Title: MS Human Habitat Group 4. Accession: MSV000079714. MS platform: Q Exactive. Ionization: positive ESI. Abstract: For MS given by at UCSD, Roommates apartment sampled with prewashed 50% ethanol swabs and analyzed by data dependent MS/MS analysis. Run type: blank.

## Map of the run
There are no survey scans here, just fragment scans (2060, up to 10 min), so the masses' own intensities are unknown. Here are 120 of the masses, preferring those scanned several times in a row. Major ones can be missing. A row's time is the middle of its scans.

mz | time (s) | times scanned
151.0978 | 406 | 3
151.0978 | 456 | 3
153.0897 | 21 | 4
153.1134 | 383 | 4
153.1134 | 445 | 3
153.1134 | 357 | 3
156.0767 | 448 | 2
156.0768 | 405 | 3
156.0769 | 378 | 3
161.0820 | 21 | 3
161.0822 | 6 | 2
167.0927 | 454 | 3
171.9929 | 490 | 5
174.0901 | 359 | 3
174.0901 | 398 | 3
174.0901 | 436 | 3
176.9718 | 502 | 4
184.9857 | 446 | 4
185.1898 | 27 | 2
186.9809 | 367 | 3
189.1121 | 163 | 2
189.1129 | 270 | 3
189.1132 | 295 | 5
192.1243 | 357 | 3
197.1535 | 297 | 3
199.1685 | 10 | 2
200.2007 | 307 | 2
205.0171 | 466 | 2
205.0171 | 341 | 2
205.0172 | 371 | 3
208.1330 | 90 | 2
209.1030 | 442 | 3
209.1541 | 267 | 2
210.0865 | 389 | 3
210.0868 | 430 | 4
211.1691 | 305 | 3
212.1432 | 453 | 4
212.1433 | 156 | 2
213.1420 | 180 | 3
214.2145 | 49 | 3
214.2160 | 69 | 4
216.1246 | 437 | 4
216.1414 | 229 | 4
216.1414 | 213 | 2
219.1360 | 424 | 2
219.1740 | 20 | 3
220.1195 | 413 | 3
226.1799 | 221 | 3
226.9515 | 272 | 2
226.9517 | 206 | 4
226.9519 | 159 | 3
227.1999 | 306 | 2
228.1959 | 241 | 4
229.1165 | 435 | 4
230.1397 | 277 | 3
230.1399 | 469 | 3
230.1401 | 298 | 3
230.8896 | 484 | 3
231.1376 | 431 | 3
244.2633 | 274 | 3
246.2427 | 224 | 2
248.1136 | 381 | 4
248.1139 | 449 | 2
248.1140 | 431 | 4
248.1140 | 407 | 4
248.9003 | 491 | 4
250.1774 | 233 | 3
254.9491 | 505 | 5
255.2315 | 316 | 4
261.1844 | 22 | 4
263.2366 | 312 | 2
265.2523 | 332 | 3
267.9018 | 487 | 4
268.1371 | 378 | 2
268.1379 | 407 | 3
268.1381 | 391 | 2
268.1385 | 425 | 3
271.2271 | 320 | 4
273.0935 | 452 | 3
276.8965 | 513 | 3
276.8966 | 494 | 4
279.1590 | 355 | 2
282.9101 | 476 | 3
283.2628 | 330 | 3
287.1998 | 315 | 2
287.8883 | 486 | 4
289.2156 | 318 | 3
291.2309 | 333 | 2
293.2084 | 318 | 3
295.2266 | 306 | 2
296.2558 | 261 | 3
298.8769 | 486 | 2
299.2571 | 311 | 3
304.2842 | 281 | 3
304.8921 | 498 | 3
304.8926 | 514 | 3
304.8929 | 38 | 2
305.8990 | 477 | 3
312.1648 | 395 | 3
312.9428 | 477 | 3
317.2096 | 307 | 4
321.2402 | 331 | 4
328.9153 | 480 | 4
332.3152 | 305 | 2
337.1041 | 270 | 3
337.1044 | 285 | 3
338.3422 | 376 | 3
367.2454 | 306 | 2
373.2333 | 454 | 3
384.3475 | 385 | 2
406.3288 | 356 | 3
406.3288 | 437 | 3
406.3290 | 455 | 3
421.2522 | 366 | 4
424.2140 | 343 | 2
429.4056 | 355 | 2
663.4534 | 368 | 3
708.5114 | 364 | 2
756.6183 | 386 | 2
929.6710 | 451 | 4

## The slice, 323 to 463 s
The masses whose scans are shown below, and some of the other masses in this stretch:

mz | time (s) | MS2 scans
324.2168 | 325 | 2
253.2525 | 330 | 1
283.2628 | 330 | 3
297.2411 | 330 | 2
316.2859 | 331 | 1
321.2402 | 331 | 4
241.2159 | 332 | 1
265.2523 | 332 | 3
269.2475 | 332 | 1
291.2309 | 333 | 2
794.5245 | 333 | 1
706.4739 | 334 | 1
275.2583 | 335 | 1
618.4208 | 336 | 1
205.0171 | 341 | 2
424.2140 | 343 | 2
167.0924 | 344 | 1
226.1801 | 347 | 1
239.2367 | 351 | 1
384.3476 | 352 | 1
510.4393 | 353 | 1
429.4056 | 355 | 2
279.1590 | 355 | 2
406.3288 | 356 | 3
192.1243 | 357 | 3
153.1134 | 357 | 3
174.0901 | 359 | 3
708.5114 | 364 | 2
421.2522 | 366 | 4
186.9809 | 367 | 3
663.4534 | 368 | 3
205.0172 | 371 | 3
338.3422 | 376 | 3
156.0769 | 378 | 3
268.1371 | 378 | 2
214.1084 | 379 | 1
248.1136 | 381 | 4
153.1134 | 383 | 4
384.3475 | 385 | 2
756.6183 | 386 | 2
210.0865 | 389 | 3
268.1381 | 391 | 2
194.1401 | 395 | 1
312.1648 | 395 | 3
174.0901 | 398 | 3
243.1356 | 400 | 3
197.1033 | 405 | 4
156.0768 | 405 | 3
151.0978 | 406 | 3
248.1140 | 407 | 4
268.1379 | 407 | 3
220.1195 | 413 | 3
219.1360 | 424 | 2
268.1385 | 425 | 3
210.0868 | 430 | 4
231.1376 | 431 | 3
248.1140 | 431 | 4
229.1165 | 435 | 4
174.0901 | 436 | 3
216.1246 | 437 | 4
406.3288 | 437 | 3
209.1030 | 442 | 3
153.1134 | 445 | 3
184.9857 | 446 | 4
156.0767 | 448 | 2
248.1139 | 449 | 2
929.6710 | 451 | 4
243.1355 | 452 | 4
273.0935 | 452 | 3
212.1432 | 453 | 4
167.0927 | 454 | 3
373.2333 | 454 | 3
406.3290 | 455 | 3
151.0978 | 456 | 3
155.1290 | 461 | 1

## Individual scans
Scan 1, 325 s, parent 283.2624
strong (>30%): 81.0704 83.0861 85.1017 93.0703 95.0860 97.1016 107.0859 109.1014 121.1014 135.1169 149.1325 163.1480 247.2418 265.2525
Composition C18H35O2+; not identified further. Likely class: Fatty Acyls.
Peaks:
  m/z 81.0704 C6H9+
  m/z 83.0861 C6H11+
  m/z 85.1017 C6H13+
  m/z 93.0703 C7H9+
  m/z 95.0860 C7H11+
  m/z 97.1016 C7H13+
  m/z 107.0859 C8H11+
  m/z 109.1014 C8H13+
  m/z 121.1014 C9H13+
  m/z 135.1169 C10H15+
  m/z 149.1325 C11H17+
  m/z 247.2418 C18H31+ (2 H2O lost)
  m/z 265.2525 C18H33O+ (H2O lost)

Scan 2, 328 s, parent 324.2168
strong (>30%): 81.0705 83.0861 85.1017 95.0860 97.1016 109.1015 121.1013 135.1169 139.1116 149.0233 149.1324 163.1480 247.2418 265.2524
Likely formula C18H26O4 ([M+NH4]+, ion C18H30NO4+).
Peaks:
  m/z 81.0705 C6H9+
  m/z 83.0861 C6H11+
  m/z 85.1017 C6H13+
  m/z 95.0860 C7H11+
  m/z 97.1016 C7H13+
  m/z 109.1015 C8H13+
  m/z 121.1013 C9H13+
  m/z 135.1169 C10H15+
  m/z 139.1116 C9H15O+
  m/z 149.0233 C8H5O3+
  m/z 149.1324 C11H17+
  m/z 163.1480 C12H19+

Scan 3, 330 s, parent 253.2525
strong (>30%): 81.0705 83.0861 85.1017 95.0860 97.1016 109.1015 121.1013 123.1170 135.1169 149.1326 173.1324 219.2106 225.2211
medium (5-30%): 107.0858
Composition C17H33O+; not identified further.
Peaks:
  m/z 81.0705 C6H9+
  m/z 83.0861 C6H11+
  m/z 85.1017 C6H13+
  m/z 95.0860 C7H11+
  m/z 97.1016 C7H13+
  m/z 107.0858 C8H11+
  m/z 109.1015 C8H13+
  m/z 121.1013 C9H13+
  m/z 123.1170 C9H15+
  m/z 135.1169 C10H15+
  m/z 219.2106 C16H27+
  m/z 225.2211 C15H29O+ (C2H4 lost)

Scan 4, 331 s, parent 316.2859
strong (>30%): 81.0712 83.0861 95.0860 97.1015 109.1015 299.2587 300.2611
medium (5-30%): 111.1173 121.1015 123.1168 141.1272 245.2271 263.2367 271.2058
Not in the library, but it fragments like Heptadecanoyl Ethanolamide (CCCCCCCCCCCCCCCCC(=O)NCCO) offset by +1.9793 = +O -CH2. Likely C18H37NO3, observed as [M+H]+. The link is tentative.
Peaks:
  m/z 83.0861 C6H11+
  m/z 95.0860 C7H11+
  m/z 97.1015 C7H13+
  m/z 109.1015 C8H13+
  m/z 111.1173 C8H15+
  m/z 121.1015 C9H13+
  m/z 123.1168 C9H15+
  m/z 245.2271 C18H29+
  m/z 263.2367 C18H31O+ (2 H2O + NH3 lost)
  m/z 299.2587 C18H35O3+ (NH3 lost)

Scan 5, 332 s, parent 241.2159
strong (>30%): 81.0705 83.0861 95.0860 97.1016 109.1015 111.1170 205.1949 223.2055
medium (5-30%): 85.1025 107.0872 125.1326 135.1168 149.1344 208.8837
Likely formula C15H28O2 ([M+H]+, ion C15H29O2+).
Peaks:
  m/z 81.0705 C6H9+
  m/z 83.0861 C6H11+
  m/z 95.0860 C7H11+
  m/z 97.1016 C7H13+
  m/z 109.1015 C8H13+
  m/z 111.1170 C8H15+
  m/z 125.1326 C9H17+
  m/z 205.1949 C15H25+ (2 H2O lost)
  m/z 223.2055 C15H27O+ (H2O lost)

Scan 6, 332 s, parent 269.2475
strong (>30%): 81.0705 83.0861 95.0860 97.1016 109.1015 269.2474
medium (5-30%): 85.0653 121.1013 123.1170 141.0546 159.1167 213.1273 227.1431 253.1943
Composition C17H33O2+; not identified further.
Peaks:
  m/z 81.0705 C6H9+
  m/z 83.0861 C6H11+
  m/z 85.0653 C5H9O+
  m/z 95.0860 C7H11+
  m/z 97.1016 C7H13+
  m/z 109.1015 C8H13+
  m/z 121.1013 C9H13+
  m/z 123.1170 C9H15+
  m/z 269.2474 C17H33O2+ precursor

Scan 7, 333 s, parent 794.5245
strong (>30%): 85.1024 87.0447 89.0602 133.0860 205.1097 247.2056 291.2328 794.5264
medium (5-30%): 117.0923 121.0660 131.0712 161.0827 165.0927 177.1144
Composition C40H76NO14+; not identified further.
Peaks:
  m/z 85.1024 C6H13+
  m/z 87.0447 C4H7O2+
  m/z 89.0602 C4H9O2+
  m/z 117.0923 C6H13O2+
  m/z 121.0660 C8H9O+
  m/z 131.0712 C6H11O3+
  m/z 133.0860 C6H13O3+
  m/z 177.1144 C11H15NO+•
  m/z 205.1097 C12H15NO2+•
  m/z 247.2056 C17H27O+
  m/z 291.2328 C19H31O2+
  m/z 794.5264 C40H76NO14+ precursor

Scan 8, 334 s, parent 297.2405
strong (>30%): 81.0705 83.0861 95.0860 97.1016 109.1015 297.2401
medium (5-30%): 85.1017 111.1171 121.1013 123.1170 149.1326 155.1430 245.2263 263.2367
Level 3: related to FA 18:2, with +O (+15.9949 Da). Likely C18H32O3, observed as [M+H]+. Likely change: an extra oxygen (hydroxylated or oxidized form). Treat the relationship as a lead only.
Peaks:
  m/z 81.0705 C6H9+
  m/z 83.0861 C6H11+
  m/z 85.1017 C6H13+
  m/z 95.0860 C7H11+
  m/z 97.1016 C7H13+
  m/z 109.1015 C8H13+
  m/z 111.1171 C8H15+
  m/z 121.1013 C9H13+
  m/z 123.1170 C9H15+
  m/z 149.1326 C11H17+
  m/z 155.1430 C10H19O+
  m/z 297.2401 C18H33O3+ precursor

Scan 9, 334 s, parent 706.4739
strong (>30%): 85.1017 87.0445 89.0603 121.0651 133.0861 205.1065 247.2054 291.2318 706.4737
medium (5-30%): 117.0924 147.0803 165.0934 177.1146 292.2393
Composition C36H68NO12+; not identified further.
Peaks:
  m/z 85.1017 C6H13+
  m/z 87.0445 C4H7O2+
  m/z 89.0603 C4H9O2+
  m/z 121.0651 C8H9O+
  m/z 133.0861 C6H13O3+
  m/z 147.0803 C10H11O+
  m/z 177.1146 C11H15NO+•
  m/z 247.2054 C17H27O+
  m/z 291.2318 C19H31O2+
  m/z 292.2393 C19H32O2+•
  m/z 706.4737 C36H68NO12+ precursor

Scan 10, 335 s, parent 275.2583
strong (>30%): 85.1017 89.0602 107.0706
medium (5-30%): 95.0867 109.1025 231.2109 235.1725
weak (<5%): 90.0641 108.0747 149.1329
Likely 2-(2-dodecoxyethoxy)ethanol, CCCCCCCCCCCCOCCOCCO or a close isomer (C16H34O3, [M+H]+). Likely class: Organooxygen compounds.
Peaks:
  m/z 85.1017 C6H13+
  m/z 95.0867 C7H11+
  m/z 107.0706 C4H11O3+
  m/z 109.1025 C8H13+

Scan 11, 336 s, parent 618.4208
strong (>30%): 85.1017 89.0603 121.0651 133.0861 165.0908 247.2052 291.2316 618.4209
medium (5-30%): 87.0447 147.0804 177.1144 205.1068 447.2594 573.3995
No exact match. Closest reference: Nonoxynol-9, CCCCCCCCCc1ccc(OCCOCCOCCOCCOCCOCCOCCOCCOCCO)cc1 ([M+NH4]+ 634.4525), shifted by -16.0313 (-CH4). Formula C32H56O10, [M+NH4]+. The scaffold is a hypothesis.
Peaks:
  m/z 85.1017 C6H13+
  m/z 87.0447 C4H7O2+
  m/z 89.0603 C4H9O2+
  m/z 121.0651 C8H9O+
  m/z 133.0861 C6H13O3+
  m/z 147.0804 C10H11O+
  m/z 165.0908 C10H13O2+
  m/z 205.1068 C9H17O5+
  m/z 291.2316 C19H31O2+
  m/z 618.4209 C32H60NO10+ precursor

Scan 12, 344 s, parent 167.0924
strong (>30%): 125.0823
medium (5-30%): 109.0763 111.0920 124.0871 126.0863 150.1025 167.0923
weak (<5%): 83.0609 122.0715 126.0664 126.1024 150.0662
Composition C7H11N4O+; not identified further. Likely class: Organonitrogen compounds.
Peaks:
  m/z 109.0763 C6H9N2+ (CH2N2O lost)
  m/z 111.0920 C6H11N2+ (CN2O lost)
  m/z 124.0871 C6H10N3+ (HNCO lost)
  m/z 125.0823 C5H9N4+ (C2H2O lost)
  m/z 150.0662 C7H8N3O+ (NH3 lost)
  m/z 167.0923 C7H11N4O+ precursor

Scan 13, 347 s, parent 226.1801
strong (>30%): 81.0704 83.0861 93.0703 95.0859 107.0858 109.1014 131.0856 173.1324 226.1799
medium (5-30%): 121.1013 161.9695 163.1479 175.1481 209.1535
Composition C13H24NO2+; not identified further.
Peaks:
  m/z 81.0704 C6H9+
  m/z 83.0861 C6H11+
  m/z 93.0703 C7H9+
  m/z 95.0859 C7H11+
  m/z 107.0858 C8H11+
  m/z 109.1014 C8H13+
  m/z 121.1013 C9H13+
  m/z 131.0856 C10H11+
  m/z 163.1479 C12H19+ (CH5NO2 lost)
  m/z 173.1324 C13H17+ (2 H2O + NH3 lost)
  m/z 209.1535 C13H21O2+ (NH3 lost)
  m/z 226.1799 C13H24NO2+ precursor

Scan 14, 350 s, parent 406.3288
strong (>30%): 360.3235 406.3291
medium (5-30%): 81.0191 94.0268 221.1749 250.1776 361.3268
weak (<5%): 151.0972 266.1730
Likely formula C23H45NO3 ([M+Na]+, ion C23H45NNaO3+). This ion alone may not settle the call.
Peaks:
  m/z 94.0268 C3H5NNaO+
  m/z 250.1776 C13H25NNaO2+
  m/z 360.3235 C22H43NNaO+ (CH2O2 lost)
  m/z 406.3291 C23H45NNaO3+ precursor

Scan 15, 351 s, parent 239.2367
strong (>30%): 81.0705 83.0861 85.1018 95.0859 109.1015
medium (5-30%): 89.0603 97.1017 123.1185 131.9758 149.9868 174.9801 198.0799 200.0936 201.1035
Composition C16H31O+; not identified further.
Peaks:
  m/z 81.0705 C6H9+
  m/z 83.0861 C6H11+
  m/z 85.1018 C6H13+
  m/z 95.0859 C7H11+
  m/z 97.1017 C7H13+
  m/z 109.1015 C8H13+

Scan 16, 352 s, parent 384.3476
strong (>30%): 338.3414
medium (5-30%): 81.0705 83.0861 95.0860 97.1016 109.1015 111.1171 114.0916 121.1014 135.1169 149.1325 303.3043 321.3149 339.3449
Elutes with scan 14, and together they fit one molecule, C23H45NO3, as [M+Na]+ there and [M+H]+ here. So this ion is probably C23H46NO3+.
Peaks:
  m/z 81.0705 C6H9+
  m/z 83.0861 C6H11+
  m/z 95.0860 C7H11+
  m/z 97.1016 C7H13+
  m/z 109.1015 C8H13+
  m/z 111.1171 C8H15+
  m/z 114.0916 C6H12NO+
  m/z 121.1014 C9H13+
  m/z 135.1169 C10H15+
  m/z 149.1325 C11H17+
  m/z 303.3043 C22H39+
  m/z 321.3149 C22H41O+ (CH5NO2 lost)
  m/z 338.3414 C22H44NO+ (CH2O2 lost)
Chance of each structure for C23H45NO3 [M+H]+:
  0.09 23-amino-23-oxotricosanoic acid, NC(=O)CCCCCCCCCCCCCCCCCCCCCC(=O)O
  0.05 2-amino-8-oxotricosanoic acid, CCCCCCCCCCCCCCCC(=O)CCCCCC(N)C(=O)O
  0.86 not listed

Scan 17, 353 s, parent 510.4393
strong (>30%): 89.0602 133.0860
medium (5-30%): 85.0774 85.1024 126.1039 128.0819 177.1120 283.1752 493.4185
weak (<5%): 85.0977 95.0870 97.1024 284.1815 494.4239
Likely formula C27H56O7 ([M+NH4]+, ion C27H60NO7+). Likely class: Organooxygen compounds.
Peaks:
  m/z 85.1024 C6H13+
  m/z 283.1752 C12H27O7+
Chance of each structure for C27H56O7 [M+NH4]+:
  0.50 CCCCCCCCCCCCCCCOCCOCCOCCOCCOCCOCCO
  0.50 not listed

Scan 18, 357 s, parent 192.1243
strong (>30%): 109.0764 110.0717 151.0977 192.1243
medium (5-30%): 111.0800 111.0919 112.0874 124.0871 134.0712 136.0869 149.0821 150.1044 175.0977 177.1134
Composition C9H14N5+; not identified further.
Peaks:
  m/z 109.0764 C6H9N2+ (C3H5N3 lost)
  m/z 110.0717 C5H8N3+ (C4H6N2 lost)
  m/z 111.0919 C6H11N2+ (C3H3N3 lost)
  m/z 112.0874 C5H10N3+ (C4H4N2 lost)
  m/z 124.0871 C6H10N3+ (C3H4N2 lost)
  m/z 134.0712 C7H8N3+ (C2H6N2 lost)
  m/z 136.0869 C7H10N3+ (C2H4N2 lost)
  m/z 149.0821 C7H9N4+ (C2H5N lost)
  m/z 151.0977 C7H11N4+ (C2H3N lost)
  m/z 175.0977 C9H11N4+ (NH3 lost)
  m/z 192.1243 C9H14N5+ precursor

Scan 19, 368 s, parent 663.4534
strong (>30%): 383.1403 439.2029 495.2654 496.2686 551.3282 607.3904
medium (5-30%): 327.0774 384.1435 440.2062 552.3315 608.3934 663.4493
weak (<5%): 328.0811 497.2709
Neutral formula C42H63O4P ([M+H]+); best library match Tris(2,4-di-tert-butylphenyl)phosphate, SMILES CC(C)(C)c1ccc(OP(=O)(Oc2ccc(C(C)(C)C)cc2C(C)(C)C)Oc2ccc(C(C)(C)C)cc2C(C)(C)C)c(C(C)(C)C)c1. A positional isomer or stereoisomer could give the same spectrum. Belongs to Organic acids and derivatives / Organic phosphoric acids and derivatives.
Peaks:
  m/z 383.1403 C22H24O4P+
  m/z 439.2029 C26H32O4P+
  m/z 495.2654 C30H40O4P+
  m/z 551.3282 C34H48O4P+
  m/z 607.3904 C38H56O4P+ (C4H8 lost)
  m/z 663.4493 C42H64O4P+ precursor

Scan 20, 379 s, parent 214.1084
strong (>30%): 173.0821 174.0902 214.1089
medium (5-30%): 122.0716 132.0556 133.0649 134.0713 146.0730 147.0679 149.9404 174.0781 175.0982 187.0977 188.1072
Composition C11H12N5+; not identified further.
Peaks:
  m/z 122.0716 C6H8N3+ (C5H4N2 lost)
  m/z 132.0556 C7H6N3+ (C4H6N2 lost)
  m/z 134.0713 C7H8N3+ (C4H4N2 lost)
  m/z 147.0679 C7H7N4+ (C4H5N lost)
  m/z 173.0821 C9H9N4+ (C2H3N lost)
  m/z 174.0781 C8H8N5+ (C3H4 lost)
  m/z 174.0902 C9H10N4+•
  m/z 175.0982 C9H11N4+ (C2HN lost)
  m/z 187.0977 C10H11N4+ (HCN lost)
  m/z 188.1072 C10H12N4+•
  m/z 214.1089 C11H12N5+ precursor

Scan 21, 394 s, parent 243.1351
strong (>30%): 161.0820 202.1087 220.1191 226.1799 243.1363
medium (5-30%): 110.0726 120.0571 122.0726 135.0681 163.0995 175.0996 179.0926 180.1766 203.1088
Composition C12H15N6+; not identified further. This ion alone may not settle the call.
Peaks:
  m/z 110.0726 C5H8N3+
  m/z 122.0726 C6H8N3+
  m/z 161.0820 C8H9N4+ (C4H6N2 lost)
  m/z 202.1087 C10H12N5+ (C2H3N lost)
  m/z 243.1363 C12H15N6+ precursor

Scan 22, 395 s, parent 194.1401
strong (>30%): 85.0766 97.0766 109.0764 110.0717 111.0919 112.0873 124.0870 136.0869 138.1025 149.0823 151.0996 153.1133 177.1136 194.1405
Composition C9H16N5+; not identified further.
Peaks:
  m/z 85.0766 C4H9N2+
  m/z 97.0766 C5H9N2+ (C4H7N3 lost)
  m/z 109.0764 C6H9N2+ (C3H7N3 lost)
  m/z 110.0717 C5H8N3+ (C4H8N2 lost)
  m/z 111.0919 C6H11N2+ (C3H5N3 lost)
  m/z 112.0873 C5H10N3+ (C4H6N2 lost)
  m/z 124.0870 C6H10N3+ (C3H6N2 lost)
  m/z 136.0869 C7H10N3+ (C2H6N2 lost)
  m/z 138.1025 C7H12N3+ (C2H4N2 lost)
  m/z 149.0823 C7H9N4+ (C2H7N lost)
  m/z 153.1133 C7H13N4+ (C2H3N lost)
  m/z 194.1405 C9H16N5+ precursor

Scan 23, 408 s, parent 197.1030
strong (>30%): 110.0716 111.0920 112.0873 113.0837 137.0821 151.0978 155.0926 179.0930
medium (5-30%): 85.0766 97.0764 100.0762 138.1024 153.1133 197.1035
Composition C8H13N4O2+; not identified further.
Peaks:
  m/z 85.0766 C4H9N2+
  m/z 97.0764 C5H9N2+
  m/z 100.0762 C5H10NO+ (C3H3N3O lost)
  m/z 110.0716 C5H8N3+ (C3H5NO2 lost)
  m/z 111.0920 C6H11N2+ (C2H2N2O2 lost)
  m/z 112.0873 C5H10N3+ (C3H3NO2 lost)
  m/z 137.0821 C6H9N4+ (C2H4O2 lost)
  m/z 138.1024 C7H12N3+ (CHNO2 lost)
  m/z 151.0978 C7H11N4+ (CH2O2 lost)
  m/z 153.1133 C7H13N4+ (CO2 lost)
  m/z 155.0926 C6H11N4O+ (C2H2O lost)
  m/z 179.0930 C8H11N4O+ (H2O lost)
  m/z 197.1035 C8H13N4O2+ precursor

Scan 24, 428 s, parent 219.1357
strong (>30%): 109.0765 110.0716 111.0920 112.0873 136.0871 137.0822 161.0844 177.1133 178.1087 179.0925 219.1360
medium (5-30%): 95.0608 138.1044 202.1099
Composition C10H15N6+; not identified further.
Peaks:
  m/z 95.0608 C5H7N2+
  m/z 109.0765 C6H9N2+
  m/z 110.0716 C5H8N3+
  m/z 111.0920 C6H11N2+
  m/z 112.0873 C5H10N3+
  m/z 136.0871 C7H10N3+ (C3H5N3 lost)
  m/z 137.0822 C6H9N4+ (C4H6N2 lost)
  m/z 178.1087 C8H12N5+ (C2H3N lost)
  m/z 202.1099 C10H12N5+ (NH3 lost)
  m/z 219.1360 C10H15N6+ precursor

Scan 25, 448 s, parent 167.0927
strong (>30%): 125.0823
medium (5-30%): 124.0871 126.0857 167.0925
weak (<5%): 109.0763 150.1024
Likely formula C7H10N4O ([M+H]+, ion C7H11N4O+). Likely class: Organonitrogen compounds.
Peaks:
  m/z 124.0871 C6H10N3+ (HNCO lost)
  m/z 125.0823 C5H9N4+ (C2H2O lost)
  m/z 167.0925 C7H11N4O+ precursor
Chance of each structure for C7H10N4O [M+H]+:
  0.06 CC(=O)Nc1nc(C)nc(C)n1 (in silico)
  0.05 CC(=O)Nc1nnc(C)c(C)n1 (in silico)
  0.04 N-[6-(methylamino)pyrimidin-4-yl]acetamide, CNc1cc(NC(C)=O)ncn1
  0.85 not listed

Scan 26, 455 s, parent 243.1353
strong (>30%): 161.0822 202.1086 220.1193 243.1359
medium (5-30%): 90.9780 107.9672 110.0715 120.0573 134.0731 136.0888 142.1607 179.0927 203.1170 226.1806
Composition C12H15N6+; not identified further. This ion alone may not settle the call.
Peaks:
  m/z 110.0715 C5H8N3+
  m/z 161.0822 C8H9N4+ (C4H6N2 lost)
  m/z 202.1086 C10H12N5+ (C2H3N lost)
  m/z 203.1170 C10H13N5+•
  m/z 243.1359 C12H15N6+ precursor

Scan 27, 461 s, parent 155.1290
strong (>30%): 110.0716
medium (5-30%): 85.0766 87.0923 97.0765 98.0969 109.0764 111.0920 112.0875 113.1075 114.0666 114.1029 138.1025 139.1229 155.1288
Likely formula C7H14N4 ([M+H]+, ion C7H15N4+).
Peaks:
  m/z 85.0766 C4H9N2+ (C3H6N2 lost)
  m/z 87.0923 C4H11N2+ (C3H4N2 lost)
  m/z 97.0765 C5H9N2+ (C2H6N2 lost)
  m/z 98.0969 C6H12N+ (CH3N3 lost)
  m/z 109.0764 C6H9N2+ (CH6N2 lost)
  m/z 110.0716 C5H8N3+ (C2H7N lost)
  m/z 111.0920 C6H11N2+ (CH4N2 lost)
  m/z 112.0875 C5H10N3+ (C2H5N lost)
  m/z 113.1075 C6H13N2+ (CH2N2 lost)
  m/z 114.1029 C5H12N3+ (C2H3N lost)
  m/z 138.1025 C7H12N3+ (NH3 lost)
  m/z 155.1288 C7H15N4+ precursor

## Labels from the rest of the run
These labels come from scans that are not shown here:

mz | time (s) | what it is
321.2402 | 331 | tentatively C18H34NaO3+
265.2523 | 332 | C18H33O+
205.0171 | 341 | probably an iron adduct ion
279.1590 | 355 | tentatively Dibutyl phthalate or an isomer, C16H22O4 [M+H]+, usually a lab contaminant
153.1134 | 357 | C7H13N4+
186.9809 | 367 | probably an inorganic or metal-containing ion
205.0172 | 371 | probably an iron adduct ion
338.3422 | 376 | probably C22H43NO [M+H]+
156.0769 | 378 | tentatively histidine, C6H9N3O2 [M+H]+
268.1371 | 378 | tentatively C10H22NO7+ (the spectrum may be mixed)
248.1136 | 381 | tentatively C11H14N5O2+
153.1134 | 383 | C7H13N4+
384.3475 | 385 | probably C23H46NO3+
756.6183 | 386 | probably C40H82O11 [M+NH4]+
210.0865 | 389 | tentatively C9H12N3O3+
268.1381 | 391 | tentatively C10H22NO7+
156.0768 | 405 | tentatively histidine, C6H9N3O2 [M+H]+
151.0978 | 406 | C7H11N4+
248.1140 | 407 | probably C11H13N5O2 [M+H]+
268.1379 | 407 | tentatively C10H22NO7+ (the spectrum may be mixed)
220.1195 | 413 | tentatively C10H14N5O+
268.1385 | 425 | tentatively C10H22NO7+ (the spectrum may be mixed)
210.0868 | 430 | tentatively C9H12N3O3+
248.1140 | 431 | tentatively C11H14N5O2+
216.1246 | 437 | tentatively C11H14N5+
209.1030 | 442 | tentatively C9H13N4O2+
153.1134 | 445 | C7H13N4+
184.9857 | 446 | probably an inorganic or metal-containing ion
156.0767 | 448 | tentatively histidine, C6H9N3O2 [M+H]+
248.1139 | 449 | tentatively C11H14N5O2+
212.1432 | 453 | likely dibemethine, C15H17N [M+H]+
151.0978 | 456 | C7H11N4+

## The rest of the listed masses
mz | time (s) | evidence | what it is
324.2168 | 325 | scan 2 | probably C18H26O4 [M+NH4]+
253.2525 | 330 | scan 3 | C17H33O+
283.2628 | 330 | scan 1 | C18H35O2+
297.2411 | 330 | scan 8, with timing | probably C18H32O3 [M+H]+, though it may just be [M+Na]+ of the molecule that gives 275.2583 (likely 2-(2-dodecoxyethoxy)ethanol or an isomer), usually a lab contaminant
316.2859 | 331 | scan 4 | probably C18H37NO3 [M+H]+
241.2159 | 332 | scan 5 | probably C15H28O2 [M+H]+
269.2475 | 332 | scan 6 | C17H33O2+
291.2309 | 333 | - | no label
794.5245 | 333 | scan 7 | C40H76NO14+, in a PEG-type series, so probably a contaminant
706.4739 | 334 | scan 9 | C36H68NO12+, in a PEG-type series, so probably a contaminant
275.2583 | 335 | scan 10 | likely 2-(2-dodecoxyethoxy)ethanol or an isomer, C16H34O3 [M+H]+, usually a lab contaminant
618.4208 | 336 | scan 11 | probably C32H56O10 [M+NH4]+, in a PEG-type series, so probably a contaminant
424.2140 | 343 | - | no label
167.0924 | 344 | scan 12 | C7H11N4O+
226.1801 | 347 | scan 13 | C13H24NO2+
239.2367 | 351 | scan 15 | C16H31O+
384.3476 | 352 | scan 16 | probably C23H45NO3 [M+H]+
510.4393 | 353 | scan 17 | probably C27H56O7 [M+NH4]+
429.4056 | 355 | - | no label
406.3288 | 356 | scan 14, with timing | probably [M+Na]+ of the molecule that gives 384.3476 (C23H45NO3)
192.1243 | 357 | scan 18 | C9H14N5+
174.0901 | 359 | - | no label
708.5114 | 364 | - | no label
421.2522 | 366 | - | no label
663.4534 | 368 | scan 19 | putatively Tris(2,4-di-tert-butylphenyl)phosphate, C42H63O4P [M+H]+, usually a lab contaminant
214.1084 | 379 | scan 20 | C11H12N5+
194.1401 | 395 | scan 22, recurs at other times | C9H16N5+ (perhaps background, or a peak's tail)
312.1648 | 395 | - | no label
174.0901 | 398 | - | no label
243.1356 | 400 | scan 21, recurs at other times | probably C12H15N6+ (perhaps background, or a peak's tail)
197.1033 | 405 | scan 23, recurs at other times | C8H13N4O2+ (perhaps background, or a peak's tail)
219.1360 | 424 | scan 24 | C10H15N6+
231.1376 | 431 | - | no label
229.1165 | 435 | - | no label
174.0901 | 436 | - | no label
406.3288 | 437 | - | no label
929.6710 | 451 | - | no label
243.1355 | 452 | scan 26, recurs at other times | probably C12H15N6+ (perhaps background, or a peak's tail)
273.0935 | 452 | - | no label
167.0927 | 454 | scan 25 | probably C7H10N4O [M+H]+
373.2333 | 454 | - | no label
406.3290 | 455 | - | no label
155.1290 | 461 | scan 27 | probably C7H14N4 [M+H]+

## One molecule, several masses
- At 352 s, 2 masses probably come from one molecule, C23H45NO3: 384.3476 [M+H]+ and 406.3288 [M+Na]+.